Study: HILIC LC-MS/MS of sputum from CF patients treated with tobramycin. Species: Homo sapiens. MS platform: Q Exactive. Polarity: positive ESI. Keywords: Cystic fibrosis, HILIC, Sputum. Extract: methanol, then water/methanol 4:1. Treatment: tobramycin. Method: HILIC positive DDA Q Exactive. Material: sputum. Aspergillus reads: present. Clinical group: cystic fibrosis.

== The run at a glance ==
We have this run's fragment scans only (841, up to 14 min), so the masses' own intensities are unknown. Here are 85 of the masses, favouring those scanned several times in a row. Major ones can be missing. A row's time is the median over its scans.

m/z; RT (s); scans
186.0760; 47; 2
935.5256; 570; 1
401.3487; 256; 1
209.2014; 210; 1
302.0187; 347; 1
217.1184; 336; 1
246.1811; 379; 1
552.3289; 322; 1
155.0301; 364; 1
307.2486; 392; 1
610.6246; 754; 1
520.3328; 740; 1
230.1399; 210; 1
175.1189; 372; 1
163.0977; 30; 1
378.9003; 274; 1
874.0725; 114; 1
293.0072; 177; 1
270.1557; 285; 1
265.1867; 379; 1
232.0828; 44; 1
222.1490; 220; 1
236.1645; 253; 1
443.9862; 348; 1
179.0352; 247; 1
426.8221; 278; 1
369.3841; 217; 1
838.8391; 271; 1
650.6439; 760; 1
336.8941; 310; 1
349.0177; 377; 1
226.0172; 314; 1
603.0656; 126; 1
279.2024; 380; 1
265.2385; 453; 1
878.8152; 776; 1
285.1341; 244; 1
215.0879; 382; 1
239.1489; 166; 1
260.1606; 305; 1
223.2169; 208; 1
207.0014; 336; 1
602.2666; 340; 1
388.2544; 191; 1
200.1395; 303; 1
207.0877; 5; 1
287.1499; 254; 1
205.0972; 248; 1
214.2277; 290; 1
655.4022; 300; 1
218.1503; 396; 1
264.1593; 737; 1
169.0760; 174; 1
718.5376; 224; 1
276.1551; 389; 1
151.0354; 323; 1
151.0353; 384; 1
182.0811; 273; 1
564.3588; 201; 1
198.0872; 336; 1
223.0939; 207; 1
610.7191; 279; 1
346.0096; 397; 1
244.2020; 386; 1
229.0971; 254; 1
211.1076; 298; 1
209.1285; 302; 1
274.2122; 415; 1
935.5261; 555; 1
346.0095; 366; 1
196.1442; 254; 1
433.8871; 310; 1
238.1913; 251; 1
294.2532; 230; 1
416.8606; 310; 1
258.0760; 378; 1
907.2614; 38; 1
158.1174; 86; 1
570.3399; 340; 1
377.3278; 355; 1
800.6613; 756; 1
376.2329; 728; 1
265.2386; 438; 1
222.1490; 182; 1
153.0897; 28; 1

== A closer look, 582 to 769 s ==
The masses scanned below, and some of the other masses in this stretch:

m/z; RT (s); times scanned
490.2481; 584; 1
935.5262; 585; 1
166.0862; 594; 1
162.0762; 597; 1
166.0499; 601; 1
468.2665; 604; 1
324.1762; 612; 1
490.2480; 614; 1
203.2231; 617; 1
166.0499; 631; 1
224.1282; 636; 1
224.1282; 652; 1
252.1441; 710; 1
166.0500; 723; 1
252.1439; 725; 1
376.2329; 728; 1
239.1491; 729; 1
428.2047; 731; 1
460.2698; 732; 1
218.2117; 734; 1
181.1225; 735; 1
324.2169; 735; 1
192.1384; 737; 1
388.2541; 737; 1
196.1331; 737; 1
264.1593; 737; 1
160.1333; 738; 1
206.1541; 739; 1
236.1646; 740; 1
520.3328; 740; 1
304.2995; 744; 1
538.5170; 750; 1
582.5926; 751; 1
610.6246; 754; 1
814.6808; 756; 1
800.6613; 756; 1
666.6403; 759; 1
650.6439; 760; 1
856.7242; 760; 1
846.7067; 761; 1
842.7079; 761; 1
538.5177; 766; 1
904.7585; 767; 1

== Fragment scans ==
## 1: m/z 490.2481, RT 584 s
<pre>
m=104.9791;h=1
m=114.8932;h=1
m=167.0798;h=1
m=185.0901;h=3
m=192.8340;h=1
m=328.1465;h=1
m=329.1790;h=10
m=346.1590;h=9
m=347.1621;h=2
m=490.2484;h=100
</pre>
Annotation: [M+Na]+ of C18H37N5O9, probably Tobramycin, NCC1OC(OC2C(N)CC(N)C(OC3OC(CO)C(O)C(N)C3O)C2O)C(N)CC1O.
Annotated peaks: 490.2484 = C18H37N5NaO9+ (precursor); 346.1590 = C12H25N3NaO7+; 329.1790 = C12H26N4NaO5+; 328.1465 = C9H22N5O8+; 185.0901 = C6H14N2NaO3+; 167.0798 = C6H12N2NaO2+
Chance of each structure for C18H37N5O9 [M+Na]+: Tobramycin, NCC1OC(OC2C(N)CC(N)C(OC3OC(CO)C(O)C(N)C3O)C2O)C(N)CC1O 88%; none of these 12%

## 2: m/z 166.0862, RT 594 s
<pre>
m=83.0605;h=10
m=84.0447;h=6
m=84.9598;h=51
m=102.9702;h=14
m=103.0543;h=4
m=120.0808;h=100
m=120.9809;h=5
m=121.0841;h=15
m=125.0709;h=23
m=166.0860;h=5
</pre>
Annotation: [M+H]+ of C9H11NO2; best candidate, uncertain: Phenylalanine, NC(Cc1ccccc1)C(=O)O.

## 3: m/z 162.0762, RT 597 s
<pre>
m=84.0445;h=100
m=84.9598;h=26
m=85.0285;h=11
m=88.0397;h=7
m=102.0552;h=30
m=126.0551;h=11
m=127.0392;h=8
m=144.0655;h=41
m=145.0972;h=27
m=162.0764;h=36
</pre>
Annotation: The ion is C6H12NO4+.
Annotated peaks: 162.0764 = C6H12NO4+ (precursor); 144.0655 = C6H10NO3+ (H2O lost); 127.0392 = C6H7O3+ (H2O + NH3 lost); 126.0551 = C6H8NO2+ (2 H2O lost); 102.0552 = C4H8NO2+ (C2H4O2 lost); 88.0397 = C3H6NO2+ (C3H6O2 lost); 85.0285 = C4H5O2+ (C2H7NO2 lost); 84.0445 = C4H6NO+ (C2H6O3 lost)

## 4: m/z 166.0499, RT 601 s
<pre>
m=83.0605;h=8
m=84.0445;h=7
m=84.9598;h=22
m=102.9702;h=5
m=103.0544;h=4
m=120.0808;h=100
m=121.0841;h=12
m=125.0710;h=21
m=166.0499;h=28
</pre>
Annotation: Best ion formula, uncertain: C8H8NO3+. Some main peaks are unassigned, so the spectrum may be mixed.

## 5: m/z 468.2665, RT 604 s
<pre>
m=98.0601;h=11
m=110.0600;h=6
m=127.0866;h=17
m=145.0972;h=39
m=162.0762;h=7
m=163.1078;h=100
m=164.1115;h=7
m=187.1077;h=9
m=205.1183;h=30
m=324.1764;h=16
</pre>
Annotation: [M+H]+ of C18H37N5O9, probably Tobramycin, NCC1OC(OC2C(N)CC(N)C(OC3OC(CO)C(O)C(N)C3O)C2O)C(N)CC1O.
Annotated peaks: 324.1764 = C12H26N3O7+ (*OC1C(N)CC(N)C(OC2OC(CO)C(O)C(N)C2O)C1O); 205.1183 = C8H17N2O4+; 187.1077 = C8H15N2O3+; 163.1078 = C6H15N2O3+ (*OC1OC(CN)C(O)CC1N); 162.0762 = C6H12NO4+ (*C1OC(CO)C(O)C(N)C1O); 145.0972 = C6H13N2O2+ (*C1OC(CN)C(O)CC1N); 127.0866 = C6H11N2O+; 110.0600 = C6H8NO+; 98.0601 = C5H8NO+
Chance of each structure for C18H37N5O9 [M+H]+: Tobramycin, NCC1OC(OC2C(N)CC(N)C(OC3OC(CO)C(O)C(N)C3O)C2O)C(N)CC1O 89%; none of these 11%

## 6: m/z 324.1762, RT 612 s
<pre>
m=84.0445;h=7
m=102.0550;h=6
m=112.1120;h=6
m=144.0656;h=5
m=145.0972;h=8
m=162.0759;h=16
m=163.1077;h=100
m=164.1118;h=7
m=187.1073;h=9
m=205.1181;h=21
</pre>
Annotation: C12H26N3O7+; most likely C12H25N3O7 as [M+H]+. No structure assigned.
Annotated peaks: 205.1181 = C8H17N2O4+; 187.1073 = C8H15N2O3+; 163.1077 = C6H15N2O3+; 162.0759 = C6H12NO4+; 145.0972 = C6H13N2O2+; 144.0656 = C6H10NO3+; 112.1120 = C7H14N+; 102.0550 = C4H8NO2+; 84.0445 = C4H6NO+
Chance of each structure for C12H25N3O7 [M+H]+: 4-O-(6-Amino-6-deoxy-glucopyranosyl)-2-deoxy-streptamine, NCC1OC(OC2C(N)CC(N)C(O)C2O)C(O)C(O)C1O 21%; Paromamine, NC1CC(N)C(OC2OC(CO)C(O)C(O)C2N)C(O)C1O 19%; Tobramycin, fragment AB or degraded, NC1CC(N)C(OC2OC(CO)C(O)C(N)C2O)C(O)C1O 18%; none of these 42%

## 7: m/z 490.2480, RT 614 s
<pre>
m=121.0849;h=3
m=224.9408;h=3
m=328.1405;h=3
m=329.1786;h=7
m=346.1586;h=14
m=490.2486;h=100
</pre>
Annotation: Best ion formula, uncertain: C18H37N5NaO9+. This scan alone may not settle the call.
Annotated peaks: 490.2486 = C18H37N5NaO9+ (precursor); 346.1586 = C12H25N3NaO7+; 329.1786 = C12H26N4NaO5+
Chance of each structure for C18H37N5O9 [M+Na]+: Tobramycin, NCC1OC(OC2C(N)CC(N)C(OC3OC(CO)C(O)C(N)C3O)C2O)C(N)CC1O 13%; none of these 87%

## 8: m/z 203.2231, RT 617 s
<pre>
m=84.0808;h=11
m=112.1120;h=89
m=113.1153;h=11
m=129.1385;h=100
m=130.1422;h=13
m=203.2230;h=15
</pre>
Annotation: [M+H]+ of C10H26N4, probably Spermine, NCCCNCCCCNCCCN.

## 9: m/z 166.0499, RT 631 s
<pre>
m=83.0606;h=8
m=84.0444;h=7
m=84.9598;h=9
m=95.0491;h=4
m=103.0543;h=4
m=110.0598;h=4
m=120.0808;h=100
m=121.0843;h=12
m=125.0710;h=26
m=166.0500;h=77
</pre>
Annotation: Best ion formula, uncertain: C8H8NO3+. Some main peaks are unassigned, so the spectrum may be mixed.

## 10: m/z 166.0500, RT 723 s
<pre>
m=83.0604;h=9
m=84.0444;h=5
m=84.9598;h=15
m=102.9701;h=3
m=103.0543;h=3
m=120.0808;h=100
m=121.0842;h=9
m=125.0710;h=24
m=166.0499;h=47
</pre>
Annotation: Best ion formula, uncertain: C8H8NO3+. Some main peaks are unassigned, so the spectrum may be mixed.

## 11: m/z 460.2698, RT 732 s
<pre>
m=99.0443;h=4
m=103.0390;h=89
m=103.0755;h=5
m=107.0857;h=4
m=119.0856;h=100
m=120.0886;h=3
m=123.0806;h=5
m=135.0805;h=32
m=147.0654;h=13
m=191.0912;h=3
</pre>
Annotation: The ion is C26H38NO6+.
Annotated peaks: 147.0654 = C6H11O4+; 135.0805 = C9H11O+; 123.0806 = C8H11O+; 119.0856 = C9H11+; 103.0755 = C5H11O2+; 103.0390 = C4H7O3+; 99.0443 = C5H7O2+

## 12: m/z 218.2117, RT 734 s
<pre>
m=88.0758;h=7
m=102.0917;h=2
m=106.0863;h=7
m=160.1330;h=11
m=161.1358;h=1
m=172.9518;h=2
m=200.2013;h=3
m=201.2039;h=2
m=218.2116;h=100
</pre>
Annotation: The ion is C12H28NO2+.
Annotated peaks: 218.2116 = C12H28NO2+ (precursor); 200.2013 = C12H26NO+ (H2O lost); 160.1330 = C8H18NO2+ (C4H10 lost)

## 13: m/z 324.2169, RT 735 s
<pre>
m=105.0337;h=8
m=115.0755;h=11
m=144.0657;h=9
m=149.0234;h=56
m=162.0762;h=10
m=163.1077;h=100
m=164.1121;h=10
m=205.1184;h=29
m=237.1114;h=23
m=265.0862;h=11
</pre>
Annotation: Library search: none. Formula: undetermined. Low-mass fragments fit 162.0762 C6H12NO4+, 144.0657 C6H10NO3+, 115.0755 C6H11O2+.

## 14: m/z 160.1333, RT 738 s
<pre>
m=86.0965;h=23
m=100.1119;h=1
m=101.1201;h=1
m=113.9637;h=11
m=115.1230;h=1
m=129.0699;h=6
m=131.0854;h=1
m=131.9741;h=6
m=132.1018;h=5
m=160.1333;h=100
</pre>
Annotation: The ion is C8H18NO2+. May be an in-source fragment.
Annotated peaks: 160.1333 = C8H18NO2+ (precursor); 132.1018 = C6H14NO2+ (C2H4 lost); 100.1119 = C6H14N+ (C2H4O2 lost); 86.0965 = C5H12N+ (C3H6O2 lost)

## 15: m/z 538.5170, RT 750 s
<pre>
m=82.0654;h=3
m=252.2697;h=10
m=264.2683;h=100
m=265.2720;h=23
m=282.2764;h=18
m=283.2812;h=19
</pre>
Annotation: Cer 18:1;O2/16:0, C34H67NO3, [M+H]+ (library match). Double-bond positions are not determined.
Annotated peaks: 264.2683 = C18H34N+

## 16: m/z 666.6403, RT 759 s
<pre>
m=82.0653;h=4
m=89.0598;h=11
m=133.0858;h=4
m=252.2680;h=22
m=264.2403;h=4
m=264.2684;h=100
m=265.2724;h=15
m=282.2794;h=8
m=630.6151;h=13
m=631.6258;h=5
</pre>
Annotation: C42H83NO4, [M+H]+: Cer 42:1;O3 or an isomer (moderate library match). Only the total of carbons and double bonds is known.
Annotated peaks: 282.2794 = C18H36NO+; 264.2684 = C18H34N+; 252.2680 = C17H34N+

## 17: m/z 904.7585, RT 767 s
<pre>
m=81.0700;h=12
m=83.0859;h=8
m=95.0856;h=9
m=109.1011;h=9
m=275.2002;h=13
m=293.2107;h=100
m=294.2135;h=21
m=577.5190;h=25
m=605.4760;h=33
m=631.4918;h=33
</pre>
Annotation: Best ion formula, uncertain: C55H102NO8+.
Annotated peaks: 631.4918 = C39H67O6+; 605.4760 = C37H65O6+; 577.5190 = C37H69O4+; 293.2107 = C18H29O3+; 275.2002 = C18H27O2+; 109.1011 = C8H13+; 95.0856 = C7H11+; 83.0859 = C6H11+; 81.0700 = C6H9+

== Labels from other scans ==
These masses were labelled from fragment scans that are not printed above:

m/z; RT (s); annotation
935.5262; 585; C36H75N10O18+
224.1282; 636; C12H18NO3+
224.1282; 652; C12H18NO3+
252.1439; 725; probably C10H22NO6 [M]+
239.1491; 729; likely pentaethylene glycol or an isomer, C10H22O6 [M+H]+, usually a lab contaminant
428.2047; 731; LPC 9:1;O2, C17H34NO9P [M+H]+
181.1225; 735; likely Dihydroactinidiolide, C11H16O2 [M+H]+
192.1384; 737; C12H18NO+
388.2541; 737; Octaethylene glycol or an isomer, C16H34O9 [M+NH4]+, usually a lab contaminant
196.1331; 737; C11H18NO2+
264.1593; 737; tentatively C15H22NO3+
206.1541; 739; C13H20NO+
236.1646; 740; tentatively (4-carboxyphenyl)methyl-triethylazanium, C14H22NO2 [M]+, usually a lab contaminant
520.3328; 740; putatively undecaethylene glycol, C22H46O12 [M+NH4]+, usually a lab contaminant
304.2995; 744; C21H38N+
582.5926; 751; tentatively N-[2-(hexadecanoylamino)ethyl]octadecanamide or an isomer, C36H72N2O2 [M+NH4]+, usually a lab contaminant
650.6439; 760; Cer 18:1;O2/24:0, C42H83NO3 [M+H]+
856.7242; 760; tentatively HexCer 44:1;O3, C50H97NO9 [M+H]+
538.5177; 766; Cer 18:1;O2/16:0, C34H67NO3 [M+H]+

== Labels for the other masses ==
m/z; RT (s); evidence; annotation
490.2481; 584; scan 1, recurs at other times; likely Tobramycin, C18H37N5O9 [M+Na]+ (perhaps background, or a peak's tail)
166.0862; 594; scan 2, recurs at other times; tentatively Phenylalanine, C9H11NO2 [M+H]+ (perhaps background, or a peak's tail)
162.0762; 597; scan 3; C6H12NO4+
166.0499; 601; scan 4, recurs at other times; tentatively C8H8NO3+ (the spectrum may be mixed) (perhaps background, or a peak's tail)
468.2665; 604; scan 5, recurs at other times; likely Tobramycin, C18H37N5O9 [M+H]+ (perhaps background, or a peak's tail)
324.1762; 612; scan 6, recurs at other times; probably C12H25N3O7 [M+H]+ (perhaps background, or a peak's tail)
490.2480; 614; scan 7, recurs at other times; tentatively C18H37N5NaO9+ (perhaps background, or a peak's tail)
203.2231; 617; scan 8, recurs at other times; likely Spermine, C10H26N4 [M+H]+ (perhaps background, or a peak's tail)
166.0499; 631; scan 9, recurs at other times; tentatively C8H8NO3+ (the spectrum may be mixed) (perhaps background, or a peak's tail)
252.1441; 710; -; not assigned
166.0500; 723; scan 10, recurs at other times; tentatively C8H8NO3+ (the spectrum may be mixed) (perhaps background, or a peak's tail)
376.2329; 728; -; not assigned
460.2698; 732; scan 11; C26H38NO6+
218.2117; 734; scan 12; C12H28NO2+
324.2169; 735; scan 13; not assigned
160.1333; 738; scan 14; C8H18NO2+
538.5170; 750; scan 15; putatively Cer 18:1;O2/16:0, C34H67NO3 [M+H]+
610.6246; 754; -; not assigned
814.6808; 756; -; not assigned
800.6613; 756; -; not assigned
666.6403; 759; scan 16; tentatively Cer 42:1;O3 or an isomer, C42H83NO4 [M+H]+
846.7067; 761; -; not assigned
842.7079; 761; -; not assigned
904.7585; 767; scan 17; tentatively C55H102NO8+